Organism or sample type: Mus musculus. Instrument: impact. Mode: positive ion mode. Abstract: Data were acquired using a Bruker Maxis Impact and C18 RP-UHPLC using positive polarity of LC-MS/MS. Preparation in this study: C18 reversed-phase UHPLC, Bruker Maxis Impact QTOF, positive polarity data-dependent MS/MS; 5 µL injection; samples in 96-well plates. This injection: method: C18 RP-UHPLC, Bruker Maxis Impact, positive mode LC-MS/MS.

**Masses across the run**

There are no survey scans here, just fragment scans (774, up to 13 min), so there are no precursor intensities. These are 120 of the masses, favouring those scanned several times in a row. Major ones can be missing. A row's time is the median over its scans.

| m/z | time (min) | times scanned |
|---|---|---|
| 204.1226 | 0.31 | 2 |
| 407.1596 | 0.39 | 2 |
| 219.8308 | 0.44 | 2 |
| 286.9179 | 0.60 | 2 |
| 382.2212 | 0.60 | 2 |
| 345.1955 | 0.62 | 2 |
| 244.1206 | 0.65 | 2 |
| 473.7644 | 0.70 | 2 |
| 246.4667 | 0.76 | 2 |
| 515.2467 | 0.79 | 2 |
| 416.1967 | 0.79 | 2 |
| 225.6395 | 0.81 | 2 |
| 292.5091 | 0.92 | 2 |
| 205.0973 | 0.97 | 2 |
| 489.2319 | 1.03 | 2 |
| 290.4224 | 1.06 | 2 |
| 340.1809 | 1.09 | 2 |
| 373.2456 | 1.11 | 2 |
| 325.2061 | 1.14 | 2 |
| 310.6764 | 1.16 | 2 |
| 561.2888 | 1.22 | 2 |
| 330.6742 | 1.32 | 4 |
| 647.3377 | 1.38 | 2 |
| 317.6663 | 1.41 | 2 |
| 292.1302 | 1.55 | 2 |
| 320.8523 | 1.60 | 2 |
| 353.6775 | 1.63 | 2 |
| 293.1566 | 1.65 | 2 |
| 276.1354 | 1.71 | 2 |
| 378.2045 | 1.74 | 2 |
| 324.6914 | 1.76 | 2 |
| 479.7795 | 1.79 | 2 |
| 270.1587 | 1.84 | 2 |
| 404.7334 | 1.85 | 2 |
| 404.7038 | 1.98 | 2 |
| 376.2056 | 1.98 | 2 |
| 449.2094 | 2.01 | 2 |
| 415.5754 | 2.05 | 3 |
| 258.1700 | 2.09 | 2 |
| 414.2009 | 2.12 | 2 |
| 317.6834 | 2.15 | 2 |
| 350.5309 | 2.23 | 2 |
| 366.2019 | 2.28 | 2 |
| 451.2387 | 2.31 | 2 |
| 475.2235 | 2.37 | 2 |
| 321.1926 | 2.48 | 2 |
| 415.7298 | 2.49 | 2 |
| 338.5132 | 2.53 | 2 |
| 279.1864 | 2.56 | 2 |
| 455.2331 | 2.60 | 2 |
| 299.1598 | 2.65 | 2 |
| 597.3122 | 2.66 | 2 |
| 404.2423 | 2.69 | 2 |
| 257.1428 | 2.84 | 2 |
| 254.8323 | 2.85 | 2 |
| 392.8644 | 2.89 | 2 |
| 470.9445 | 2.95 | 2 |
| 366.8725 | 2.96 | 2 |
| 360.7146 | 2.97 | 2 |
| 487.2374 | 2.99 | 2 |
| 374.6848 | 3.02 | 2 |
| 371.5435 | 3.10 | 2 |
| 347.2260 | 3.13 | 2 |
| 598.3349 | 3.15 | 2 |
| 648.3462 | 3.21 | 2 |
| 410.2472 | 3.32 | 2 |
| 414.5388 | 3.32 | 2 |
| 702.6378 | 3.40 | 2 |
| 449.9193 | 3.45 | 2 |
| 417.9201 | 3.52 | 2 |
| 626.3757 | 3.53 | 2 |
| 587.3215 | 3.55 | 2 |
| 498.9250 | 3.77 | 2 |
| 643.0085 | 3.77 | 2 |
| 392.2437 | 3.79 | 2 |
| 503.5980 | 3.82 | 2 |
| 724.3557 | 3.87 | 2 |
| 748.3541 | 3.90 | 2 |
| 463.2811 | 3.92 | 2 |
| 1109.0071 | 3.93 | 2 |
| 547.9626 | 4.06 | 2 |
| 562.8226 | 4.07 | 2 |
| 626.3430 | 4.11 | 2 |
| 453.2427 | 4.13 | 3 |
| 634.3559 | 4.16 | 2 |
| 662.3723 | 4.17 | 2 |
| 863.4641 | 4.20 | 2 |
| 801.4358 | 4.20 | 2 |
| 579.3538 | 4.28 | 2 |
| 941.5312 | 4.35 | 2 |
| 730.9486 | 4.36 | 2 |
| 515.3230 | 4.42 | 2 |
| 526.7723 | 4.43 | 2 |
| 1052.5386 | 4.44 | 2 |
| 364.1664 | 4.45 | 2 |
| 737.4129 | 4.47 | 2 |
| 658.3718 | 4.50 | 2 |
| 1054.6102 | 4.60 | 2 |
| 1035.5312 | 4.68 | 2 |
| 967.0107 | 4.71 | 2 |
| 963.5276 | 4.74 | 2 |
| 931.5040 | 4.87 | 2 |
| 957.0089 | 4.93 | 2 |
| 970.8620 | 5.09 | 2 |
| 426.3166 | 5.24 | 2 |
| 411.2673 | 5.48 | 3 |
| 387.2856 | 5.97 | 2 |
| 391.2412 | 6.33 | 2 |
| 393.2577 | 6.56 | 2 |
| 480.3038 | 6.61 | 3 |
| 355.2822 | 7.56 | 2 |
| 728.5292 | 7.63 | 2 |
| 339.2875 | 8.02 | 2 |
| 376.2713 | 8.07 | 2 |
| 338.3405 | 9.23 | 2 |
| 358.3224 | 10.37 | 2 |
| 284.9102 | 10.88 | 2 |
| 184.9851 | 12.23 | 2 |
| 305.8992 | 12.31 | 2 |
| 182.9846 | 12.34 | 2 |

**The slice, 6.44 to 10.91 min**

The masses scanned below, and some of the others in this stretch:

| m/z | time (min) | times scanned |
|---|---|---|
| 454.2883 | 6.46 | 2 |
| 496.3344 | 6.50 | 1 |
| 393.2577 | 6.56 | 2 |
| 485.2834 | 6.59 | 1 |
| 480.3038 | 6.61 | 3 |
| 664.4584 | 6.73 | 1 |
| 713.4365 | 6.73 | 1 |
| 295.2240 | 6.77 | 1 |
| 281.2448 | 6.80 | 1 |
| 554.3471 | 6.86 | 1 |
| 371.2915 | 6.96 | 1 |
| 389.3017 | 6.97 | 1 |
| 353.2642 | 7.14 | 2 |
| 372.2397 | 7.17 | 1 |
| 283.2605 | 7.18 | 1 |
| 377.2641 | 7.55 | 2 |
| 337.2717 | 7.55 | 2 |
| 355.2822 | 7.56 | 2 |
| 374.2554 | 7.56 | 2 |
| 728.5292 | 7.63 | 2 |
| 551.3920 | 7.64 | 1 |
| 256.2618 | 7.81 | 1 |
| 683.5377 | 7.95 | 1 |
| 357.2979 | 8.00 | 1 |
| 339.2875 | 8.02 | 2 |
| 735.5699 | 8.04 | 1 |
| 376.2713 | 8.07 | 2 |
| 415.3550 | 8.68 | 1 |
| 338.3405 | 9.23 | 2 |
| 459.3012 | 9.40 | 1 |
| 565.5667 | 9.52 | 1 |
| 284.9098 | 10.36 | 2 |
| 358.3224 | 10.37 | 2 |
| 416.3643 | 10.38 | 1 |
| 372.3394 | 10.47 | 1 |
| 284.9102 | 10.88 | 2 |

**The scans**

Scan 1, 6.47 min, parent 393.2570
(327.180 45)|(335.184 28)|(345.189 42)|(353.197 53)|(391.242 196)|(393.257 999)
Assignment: Tentative composition C21H38NaO5+. A better scan would help confirm this.

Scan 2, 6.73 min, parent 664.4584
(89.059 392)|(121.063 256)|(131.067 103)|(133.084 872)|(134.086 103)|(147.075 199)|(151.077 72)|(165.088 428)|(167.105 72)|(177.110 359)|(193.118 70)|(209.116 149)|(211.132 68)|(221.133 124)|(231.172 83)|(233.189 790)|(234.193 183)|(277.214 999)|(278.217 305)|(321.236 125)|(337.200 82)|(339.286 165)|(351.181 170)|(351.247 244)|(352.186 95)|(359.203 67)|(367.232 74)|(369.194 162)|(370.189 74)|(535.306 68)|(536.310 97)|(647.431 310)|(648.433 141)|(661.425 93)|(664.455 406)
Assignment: Tentatively Oxtoxynol-10, CC(C)(C)CC(C)(C)c1ccc(OCCOCCOCCOCCOCCOCCOCCOCCOCCOCCO)cc1 (C34H62O11, [M+NH4]+). Class: Benzene and substituted derivatives.
Assigned peaks:
- 89.059 C4H9O2+
- 121.063 C8H9O+
- 131.067 C6H11O3+
- 133.084 C6H13O3+
- 165.088 C10H13O2+
- 167.105 C10H15O2+
- 177.110 C8H17O4+
- 209.116 C12H17O3+
- 211.132 C12H19O3+
- 231.172 C16H23O+
- 233.189 C16H25O+
- 277.214 C18H29O2+
- 321.236 C20H33O3+
- 337.200 C19H29O5+
- 339.286 C21H39O3+
- 351.247 C21H35O4+
- 352.186 C22H26NO3+
- 359.203 C18H31O7+
- 367.232 C17H35O8+
- 535.306 C26H47O11+
- 647.431 C34H63O11+
- 664.455 precursor
Structure candidates for C34H62O11 [M+NH4]+, most likely first:
- Oxtoxynol-10, CC(C)(C)CC(C)(C)c1ccc(OCCOCCOCCOCCOCCOCCOCCOCCOCCOCCO)cc1, p=56%
- CCCCCCCCc1ccc(OCCOCCOCCOCCOCCOCCOCCOCCOCCOCCO)cc1, p=10%
- CCCCCC(C)(C)c1ccc(OCCOCCOCCOCCOCCOCCOCCOCCOCCOCCO)cc1, p=4%
- other, p=30%

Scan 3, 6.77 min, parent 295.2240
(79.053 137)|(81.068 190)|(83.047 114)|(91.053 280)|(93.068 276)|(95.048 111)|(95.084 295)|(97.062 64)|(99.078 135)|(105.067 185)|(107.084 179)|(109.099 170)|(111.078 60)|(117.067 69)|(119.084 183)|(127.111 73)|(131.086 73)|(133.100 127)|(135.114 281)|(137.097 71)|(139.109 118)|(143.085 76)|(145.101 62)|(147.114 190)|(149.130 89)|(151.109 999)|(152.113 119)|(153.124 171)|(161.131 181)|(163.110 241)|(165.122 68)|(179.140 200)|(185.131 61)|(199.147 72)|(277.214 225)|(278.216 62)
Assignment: Likely formula C18H30O3 ([M+H]+, ion C18H31O3+).
Assigned peaks:
- 79.053 C6H7+
- 81.068 C6H9+
- 83.047 C5H7O+
- 91.053 C7H7+
- 93.068 C7H9+
- 95.048 C6H7O+
- 95.084 C7H11+
- 97.062 C6H9O+
- 99.078 C6H11O+
- 105.067 C8H9+
- 107.084 C8H11+
- 109.099 C8H13+
- 111.078 C7H11O+
- 117.067 C9H9+
- 119.084 C9H11+
- 127.111 C8H15O+
- 131.086 C10H11+
- 133.100 C10H13+
- 135.114 C10H15+
- 137.097 C9H13O+
- 139.109 C9H15O+
- 143.085 C11H11+
- 145.101 C11H13+
- 147.114 C11H15+
- 149.130 C11H17+
- 151.109 C10H15O+
- 153.124 C10H17O+
- 161.131 C12H17+
- 163.110 C11H15O+
- 179.140 C12H19O+
- 199.147 C15H19+
- 277.214 C18H29O2+

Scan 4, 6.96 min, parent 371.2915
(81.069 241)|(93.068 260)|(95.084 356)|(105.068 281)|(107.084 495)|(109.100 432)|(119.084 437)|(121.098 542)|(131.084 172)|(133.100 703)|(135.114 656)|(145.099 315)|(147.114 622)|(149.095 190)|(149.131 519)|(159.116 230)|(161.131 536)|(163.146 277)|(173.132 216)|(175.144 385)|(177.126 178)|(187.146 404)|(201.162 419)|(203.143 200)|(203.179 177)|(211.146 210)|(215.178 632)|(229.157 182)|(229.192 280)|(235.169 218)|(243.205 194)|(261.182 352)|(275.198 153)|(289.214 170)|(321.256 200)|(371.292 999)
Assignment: Ion formula C25H39O2+; adduct and structure open. Class: Steroids and steroid derivatives.
Assigned peaks:
- 81.069 C6H9+
- 93.068 C7H9+
- 95.084 C7H11+
- 105.068 C8H9+
- 107.084 C8H11+
- 109.100 C8H13+
- 119.084 C9H11+
- 121.098 C9H13+
- 131.084 C10H11+
- 133.100 C10H13+
- 135.114 C10H15+
- 145.099 C11H13+
- 147.114 C11H15+
- 149.095 C10H13O+
- 149.131 C11H17+
- 159.116 C12H15+
- 161.131 C12H17+
- 163.146 C12H19+
- 173.132 C13H17+
- 175.144 C13H19+
- 177.126 C12H17O+
- 187.146 C14H19+
- 201.162 C15H21+
- 203.143 C14H19O+
- 203.179 C15H23+
- 211.146 C16H19+
- 215.178 C16H23+
- 229.157 C16H21O+
- 229.192 C17H25+
- 235.169 C15H23O2+
- 261.182 C17H25O2+
- 275.198 C18H27O2+
- 289.214 C19H29O2+
- 321.256 C24H33+
- 371.292 precursor

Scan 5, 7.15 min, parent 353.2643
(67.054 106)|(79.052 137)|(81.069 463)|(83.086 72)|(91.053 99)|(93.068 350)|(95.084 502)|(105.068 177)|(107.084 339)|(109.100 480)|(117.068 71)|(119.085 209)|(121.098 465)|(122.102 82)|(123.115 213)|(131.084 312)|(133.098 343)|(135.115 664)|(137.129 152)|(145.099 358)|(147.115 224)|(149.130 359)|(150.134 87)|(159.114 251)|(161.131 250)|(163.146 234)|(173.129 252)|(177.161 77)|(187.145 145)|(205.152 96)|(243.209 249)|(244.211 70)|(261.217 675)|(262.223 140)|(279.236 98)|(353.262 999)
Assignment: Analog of MG 18:2; mass difference -2.0157, -H2. (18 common, 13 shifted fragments) So [M+H]+ of C21H36O4. Most simply two fewer hydrogens (one more ring or double bond), position undetermined. The link is tentative.
Assigned peaks:
- 79.052 C6H7+
- 81.069 C6H9+
- 83.086 C6H11+
- 91.053 C7H7+
- 93.068 C7H9+
- 95.084 C7H11+
- 105.068 C8H9+
- 107.084 C8H11+
- 109.100 C8H13+
- 117.068 C9H9+
- 119.085 C9H11+
- 121.098 C9H13+
- 123.115 C9H15+
- 131.084 C10H11+
- 133.098 C10H13+
- 135.115 C10H15+
- 137.129 C10H17+
- 145.099 C11H13+
- 147.115 C11H15+
- 149.130 C11H17+
- 159.114 C12H15+
- 161.131 C12H17+
- 163.146 C12H19+
- 173.129 C13H17+
- 177.161 C13H21+
- 187.145 C14H19+
- 243.209 C18H27+
- 261.217 C18H29O+
- 353.262 precursor

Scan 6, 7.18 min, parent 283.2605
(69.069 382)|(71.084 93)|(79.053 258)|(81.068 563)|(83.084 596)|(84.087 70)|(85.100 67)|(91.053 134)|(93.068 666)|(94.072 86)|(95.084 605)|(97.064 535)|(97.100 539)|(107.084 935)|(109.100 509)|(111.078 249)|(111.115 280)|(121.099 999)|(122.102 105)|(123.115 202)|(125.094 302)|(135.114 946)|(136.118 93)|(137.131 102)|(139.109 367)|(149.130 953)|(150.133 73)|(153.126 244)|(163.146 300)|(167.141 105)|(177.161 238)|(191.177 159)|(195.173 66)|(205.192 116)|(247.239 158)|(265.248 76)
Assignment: Likely formula C18H34O2 ([M+H]+, ion C18H35O2+). Class: Fatty Acyls.
Assigned peaks:
- 69.069 C5H9+
- 71.084 C5H11+
- 79.053 C6H7+
- 81.068 C6H9+
- 83.084 C6H11+
- 85.100 C6H13+
- 91.053 C7H7+
- 93.068 C7H9+
- 95.084 C7H11+
- 97.064 C6H9O+
- 97.100 C7H13+
- 107.084 C8H11+
- 109.100 C8H13+
- 111.078 C7H11O+
- 111.115 C8H15+
- 121.099 C9H13+
- 123.115 C9H15+
- 125.094 C8H13O+
- 135.114 C10H15+
- 137.131 C10H17+
- 139.109 C9H15O+
- 149.130 C11H17+
- 153.126 C10H17O+
- 167.141 C11H19O+
- 195.173 C13H23O+
- 205.192 C15H25+
- 247.239 C18H31+
- 265.248 C18H33O+

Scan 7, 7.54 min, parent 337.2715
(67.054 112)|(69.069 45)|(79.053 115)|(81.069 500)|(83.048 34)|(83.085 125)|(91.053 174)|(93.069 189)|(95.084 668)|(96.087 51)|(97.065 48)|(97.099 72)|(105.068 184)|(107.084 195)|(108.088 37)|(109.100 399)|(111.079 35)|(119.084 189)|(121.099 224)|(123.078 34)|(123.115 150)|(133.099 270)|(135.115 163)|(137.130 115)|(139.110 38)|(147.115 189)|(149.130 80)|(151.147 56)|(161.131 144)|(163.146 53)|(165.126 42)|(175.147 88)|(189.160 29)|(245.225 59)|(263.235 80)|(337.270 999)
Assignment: Tentatively the lipid MG 18:2 (C21H38O4, [M+H-H2O]+).
Assigned peaks:
- 67.054 C5H7+
- 69.069 C5H9+
- 79.053 C6H7+
- 81.069 C6H9+
- 83.048 C5H7O+
- 83.085 C6H11+
- 91.053 C7H7+
- 93.069 C7H9+
- 95.084 C7H11+
- 97.065 C6H9O+
- 97.099 C7H13+
- 105.068 C8H9+
- 107.084 C8H11+
- 109.100 C8H13+
- 111.079 C7H11O+
- 119.084 C9H11+
- 121.099 C9H13+
- 123.078 C8H11O+
- 123.115 C9H15+
- 133.099 C10H13+
- 135.115 C10H15+
- 137.130 C10H17+
- 139.110 C9H15O+
- 147.115 C11H15+
- 149.130 C11H17+
- 151.147 C11H19+
- 161.131 C12H17+
- 163.146 C12H19+
- 165.126 C11H17O+
- 175.147 C13H19+
- 189.160 C14H21+
- 245.225 C18H29+
- 263.235 C18H31O+
- 337.270 precursor

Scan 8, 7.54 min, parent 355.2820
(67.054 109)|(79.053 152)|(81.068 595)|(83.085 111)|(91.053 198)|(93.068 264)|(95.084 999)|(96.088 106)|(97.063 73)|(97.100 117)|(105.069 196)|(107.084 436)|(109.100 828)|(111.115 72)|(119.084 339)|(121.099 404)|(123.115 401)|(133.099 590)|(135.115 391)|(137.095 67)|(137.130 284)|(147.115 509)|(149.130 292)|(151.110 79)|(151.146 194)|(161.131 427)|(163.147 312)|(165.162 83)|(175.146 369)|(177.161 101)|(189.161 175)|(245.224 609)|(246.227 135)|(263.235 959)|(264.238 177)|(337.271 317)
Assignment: Appears at about the same time as scan 7, and together they fit one molecule, C21H38O4, as [M+H-H2O]+ there and [M+H]+ here. The ion is then C21H39O4+.
Assigned peaks:
- 67.054 C5H7+
- 79.053 C6H7+
- 81.068 C6H9+
- 83.085 C6H11+
- 91.053 C7H7+
- 93.068 C7H9+
- 95.084 C7H11+
- 97.063 C6H9O+
- 97.100 C7H13+
- 105.069 C8H9+
- 107.084 C8H11+
- 109.100 C8H13+
- 111.115 C8H15+
- 119.084 C9H11+
- 121.099 C9H13+
- 123.115 C9H15+
- 133.099 C10H13+
- 135.115 C10H15+
- 137.095 C9H13O+
- 137.130 C10H17+
- 147.115 C11H15+
- 149.130 C11H17+
- 151.110 C10H15O+
- 151.146 C11H19+
- 161.131 C12H17+
- 163.147 C12H19+
- 165.162 C12H21+
- 175.146 C13H19+
- 177.161 C13H21+
- 189.161 C14H21+
- 245.224 C18H29+
- 263.235 C18H31O+
- 337.271 C21H37O3+

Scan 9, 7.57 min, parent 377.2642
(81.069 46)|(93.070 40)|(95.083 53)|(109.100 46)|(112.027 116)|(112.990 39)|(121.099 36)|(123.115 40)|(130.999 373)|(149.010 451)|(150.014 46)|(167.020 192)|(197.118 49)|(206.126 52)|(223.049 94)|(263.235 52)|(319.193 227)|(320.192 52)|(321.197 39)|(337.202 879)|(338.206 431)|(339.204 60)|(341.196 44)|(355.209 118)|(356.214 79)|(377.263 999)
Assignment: Ion formula C21H38NaO4+; adduct and structure open. Another ion of the same compound would help confirm this. Much of the strong signal is not assigned to this ion.

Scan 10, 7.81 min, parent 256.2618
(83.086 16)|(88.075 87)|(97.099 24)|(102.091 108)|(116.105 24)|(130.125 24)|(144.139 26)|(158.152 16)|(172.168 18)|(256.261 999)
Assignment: [M+H]+ of C16H33NO. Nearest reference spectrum Palmitamide, CCCCCCCCCCCCCCCC(N)=O; the fit is partial, so an isomer is as likely. Chain, branch and double-bond positions are not determined. Compound class: Lipids and lipid-like molecules > Fatty Acyls.
Assigned peaks:
- 83.086 C6H11+
- 88.075 C4H10NO+
- 97.099 C7H13+
- 102.091 C5H12NO+
- 116.105 C6H14NO+
- 144.139 C8H18NO+
- 158.152 C9H20NO+
- 172.168 C10H22NO+
- 256.261 precursor

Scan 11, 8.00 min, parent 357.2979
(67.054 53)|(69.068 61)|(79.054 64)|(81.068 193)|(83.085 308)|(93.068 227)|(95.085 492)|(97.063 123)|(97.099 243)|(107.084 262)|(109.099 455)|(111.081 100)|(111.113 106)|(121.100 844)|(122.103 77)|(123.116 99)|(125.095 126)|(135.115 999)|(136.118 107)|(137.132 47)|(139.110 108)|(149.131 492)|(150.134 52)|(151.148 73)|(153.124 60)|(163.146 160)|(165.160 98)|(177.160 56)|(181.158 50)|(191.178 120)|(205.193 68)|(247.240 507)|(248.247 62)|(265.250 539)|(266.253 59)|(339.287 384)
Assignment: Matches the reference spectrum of MG 18:1: C21H40O4, ion [M+H]+. Compound class: monoacylglycerol.
Assigned peaks:
- 81.068 C6H9+
- 83.085 C6H11+
- 93.068 C7H9+
- 95.085 C7H11+
- 97.063 C6H9O+
- 97.099 C7H13+
- 107.084 C8H11+
- 109.099 C8H13+
- 111.081 C7H11O+
- 121.100 C9H13+
- 123.116 C9H15+
- 125.095 C8H13O+
- 135.115 C10H15+
- 137.132 C10H17+
- 139.110 C9H15O+
- 149.131 C11H17+
- 151.148 C11H19+
- 153.124 C10H17O+
- 163.146 C12H19+
- 165.160 C12H21+
- 177.160 C13H21+
- 191.178 C14H23+
- 247.240 C18H31+
- 265.250 C18H33O+
- 339.287 C21H39O3+

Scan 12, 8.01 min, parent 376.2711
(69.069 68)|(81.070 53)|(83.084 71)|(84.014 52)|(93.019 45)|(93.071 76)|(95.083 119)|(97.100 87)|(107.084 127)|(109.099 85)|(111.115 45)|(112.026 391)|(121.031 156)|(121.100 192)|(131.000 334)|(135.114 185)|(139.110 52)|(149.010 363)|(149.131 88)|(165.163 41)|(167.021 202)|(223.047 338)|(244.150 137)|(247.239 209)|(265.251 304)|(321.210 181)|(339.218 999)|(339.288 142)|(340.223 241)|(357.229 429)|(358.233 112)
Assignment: By mass alone: 97.100 C7H13+, 83.084 C6H11+, 81.070 C6H9+, 69.069 C5H9+. No confident formula. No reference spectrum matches.

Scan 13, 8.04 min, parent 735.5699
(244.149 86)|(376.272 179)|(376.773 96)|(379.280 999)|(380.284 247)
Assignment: Elutes with scan 11, and the two masses fit one molecule, C21H40O4, as [M+H]+ there and [2M+Na]+ here. So this ion is probably C42H80NaO8+.

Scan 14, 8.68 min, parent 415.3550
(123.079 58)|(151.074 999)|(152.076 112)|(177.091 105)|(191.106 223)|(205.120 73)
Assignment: Likely formula C28H46O2 ([M+H]+, ion C28H47O2+). Class: Prenol lipids.
Assigned peaks:
- 123.079 C8H11O+
- 151.074 C9H11O2+
- 177.091 C11H13O2+
- 191.106 C12H15O2+
- 205.120 C13H17O2+
Structure candidates for C28H46O2 [M+H]+, most likely first:
- CC(C)=CCCC(C)CCCC(C)CCCC1(C)CCc2cc(O)c(C)c(C)c2O1, p=19%
- CC(C)=CCCC(C)CCCC(C)CCCC1(C)CCc2c(C)c(O)cc(C)c2O1, p=13%
- other, p=68%

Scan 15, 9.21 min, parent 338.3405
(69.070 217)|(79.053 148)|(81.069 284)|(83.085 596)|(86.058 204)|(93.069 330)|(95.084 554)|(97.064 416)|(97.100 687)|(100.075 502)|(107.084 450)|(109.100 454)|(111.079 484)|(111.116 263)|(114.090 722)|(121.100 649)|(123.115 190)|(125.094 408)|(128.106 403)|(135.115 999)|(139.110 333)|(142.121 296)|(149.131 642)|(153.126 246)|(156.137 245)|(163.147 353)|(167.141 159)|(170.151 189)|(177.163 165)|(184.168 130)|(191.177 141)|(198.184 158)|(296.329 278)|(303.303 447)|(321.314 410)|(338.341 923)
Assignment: Tentatively the lipid FA 22:1 amide (C22H43NO, [M+H]+).
Assigned peaks:
- 69.070 C5H9+
- 79.053 C6H7+
- 81.069 C6H9+
- 83.085 C6H11+
- 86.058 C4H8NO+
- 93.069 C7H9+
- 95.084 C7H11+
- 97.064 C6H9O+
- 97.100 C7H13+
- 100.075 C5H10NO+
- 107.084 C8H11+
- 109.100 C8H13+
- 111.079 C7H11O+
- 111.116 C8H15+
- 114.090 C6H12NO+
- 121.100 C9H13+
- 123.115 C9H15+
- 125.094 C8H13O+
- 128.106 C7H14NO+
- 135.115 C10H15+
- 139.110 C9H15O+
- 142.121 C8H16NO+
- 149.131 C11H17+
- 153.126 C10H17O+
- 156.137 C9H18NO+
- 163.147 C12H19+
- 167.141 C11H19O+
- 170.151 C10H20NO+
- 177.163 C13H21+
- 184.168 C11H22NO+
- 198.184 C12H24NO+
- 296.329 C20H42N+
- 303.303 C22H39+
- 321.314 C22H41O+
- 338.341 precursor

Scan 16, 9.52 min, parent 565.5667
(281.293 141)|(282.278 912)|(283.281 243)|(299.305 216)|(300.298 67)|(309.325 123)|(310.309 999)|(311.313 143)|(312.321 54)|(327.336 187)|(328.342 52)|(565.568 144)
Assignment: [M+H]+ of C36H72N2O2; a weak lead is N-[2-(hexadecanoylamino)ethyl]octadecanamide, CCCCCCCCCCCCCCCCCC(=O)NCCNC(=O)CCCCCCCCCCCCCCC or something close to it. A better scan would help confirm this.
Assigned peaks:
- 281.293 C18H37N2+
- 282.278 C18H36NO+
- 299.305 C18H39N2O+
- 309.325 C20H41N2+
- 310.309 C20H40NO+
- 312.321 C20H42NO+
- 327.336 C20H43N2O+

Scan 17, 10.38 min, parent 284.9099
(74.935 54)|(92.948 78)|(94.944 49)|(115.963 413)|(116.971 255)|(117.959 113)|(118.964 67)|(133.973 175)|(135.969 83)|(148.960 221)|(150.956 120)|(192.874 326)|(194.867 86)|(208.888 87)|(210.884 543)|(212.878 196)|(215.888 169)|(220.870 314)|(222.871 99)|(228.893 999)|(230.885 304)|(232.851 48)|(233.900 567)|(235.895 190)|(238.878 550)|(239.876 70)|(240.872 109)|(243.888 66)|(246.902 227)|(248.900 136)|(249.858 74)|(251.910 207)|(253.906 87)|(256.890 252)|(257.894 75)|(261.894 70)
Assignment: Likely inorganic or metal-containing ion.

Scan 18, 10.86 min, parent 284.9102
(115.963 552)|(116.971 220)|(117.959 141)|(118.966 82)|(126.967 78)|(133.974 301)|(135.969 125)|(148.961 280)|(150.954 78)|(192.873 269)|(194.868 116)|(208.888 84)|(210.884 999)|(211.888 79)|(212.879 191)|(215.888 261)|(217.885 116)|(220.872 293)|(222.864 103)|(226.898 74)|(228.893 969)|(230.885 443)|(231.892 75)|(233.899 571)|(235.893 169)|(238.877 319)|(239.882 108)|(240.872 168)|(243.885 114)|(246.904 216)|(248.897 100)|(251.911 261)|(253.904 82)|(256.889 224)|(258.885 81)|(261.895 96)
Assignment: Likely inorganic or metal-containing ion.

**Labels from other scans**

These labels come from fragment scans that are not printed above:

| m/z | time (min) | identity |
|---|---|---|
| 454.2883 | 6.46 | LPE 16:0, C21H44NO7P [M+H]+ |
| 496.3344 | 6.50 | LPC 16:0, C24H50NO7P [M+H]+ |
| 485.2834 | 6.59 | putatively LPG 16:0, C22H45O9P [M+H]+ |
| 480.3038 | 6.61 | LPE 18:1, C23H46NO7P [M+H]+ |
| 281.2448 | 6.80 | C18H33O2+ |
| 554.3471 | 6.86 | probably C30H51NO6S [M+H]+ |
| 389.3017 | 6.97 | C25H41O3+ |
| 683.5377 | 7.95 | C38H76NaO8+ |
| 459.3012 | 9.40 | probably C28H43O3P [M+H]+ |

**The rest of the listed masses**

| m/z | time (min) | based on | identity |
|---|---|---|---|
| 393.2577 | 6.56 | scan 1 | tentatively C21H38NaO5+ |
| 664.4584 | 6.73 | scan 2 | tentatively Oxtoxynol-10, C34H62O11 [M+NH4]+, usually a lab contaminant |
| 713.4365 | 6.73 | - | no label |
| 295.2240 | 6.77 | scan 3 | probably C18H30O3 [M+H]+ |
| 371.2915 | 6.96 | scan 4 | C25H39O2+ |
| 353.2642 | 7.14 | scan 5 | probably C21H36O4 [M+H]+ |
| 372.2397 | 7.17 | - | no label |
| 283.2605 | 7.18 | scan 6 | probably C18H34O2 [M+H]+ |
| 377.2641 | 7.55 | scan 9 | probably C21H38NaO4+ (the spectrum may be mixed) |
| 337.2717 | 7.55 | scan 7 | tentatively MG 18:2, C21H38O4 [M+H-H2O]+ |
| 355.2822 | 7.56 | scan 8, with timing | probably [M+H]+ of the molecule that gives 337.2717 (tentatively MG 18:2) |
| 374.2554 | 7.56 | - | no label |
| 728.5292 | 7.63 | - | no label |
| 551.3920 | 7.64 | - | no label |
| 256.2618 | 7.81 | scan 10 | tentatively Palmitamide or an isomer, C16H33NO [M+H]+, usually a lab contaminant |
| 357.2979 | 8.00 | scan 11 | putatively MG 18:1, C21H40O4 [M+H]+ |
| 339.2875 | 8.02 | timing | probably [M+H-H2O]+ of the molecule that gives 357.2979 (putatively MG 18:1) |
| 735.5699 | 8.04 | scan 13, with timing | probably [2M+Na]+ of the molecule that gives 357.2979 (putatively MG 18:1) |
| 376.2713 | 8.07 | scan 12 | no label |
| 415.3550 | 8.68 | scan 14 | probably C28H46O2 [M+H]+ |
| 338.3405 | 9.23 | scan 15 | tentatively FA 22:1 amide, C22H43NO [M+H]+, usually a lab contaminant |
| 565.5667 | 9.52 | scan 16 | tentatively N-[2-(hexadecanoylamino)ethyl]octadecanamide or an isomer, C36H72N2O2 [M+H]+, usually a lab contaminant |
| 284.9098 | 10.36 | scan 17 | probably an inorganic or metal-containing ion |
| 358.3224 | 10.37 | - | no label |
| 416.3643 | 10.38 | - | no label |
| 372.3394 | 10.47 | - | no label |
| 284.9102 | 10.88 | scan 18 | probably an inorganic or metal-containing ion |

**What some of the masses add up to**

- At 7.55 min, 2 masses probably come from one molecule, tentatively MG 18:2 (C21H38O4): 337.2717 [M+H-H2O]+ and 355.2822 [M+H]+.
- At 8.00 min, 3 masses probably come from one molecule, putatively MG 18:1 (C21H40O4): 357.2979 [M+H]+, 339.2875 [M+H-H2O]+ and 735.5699 [2M+Na]+.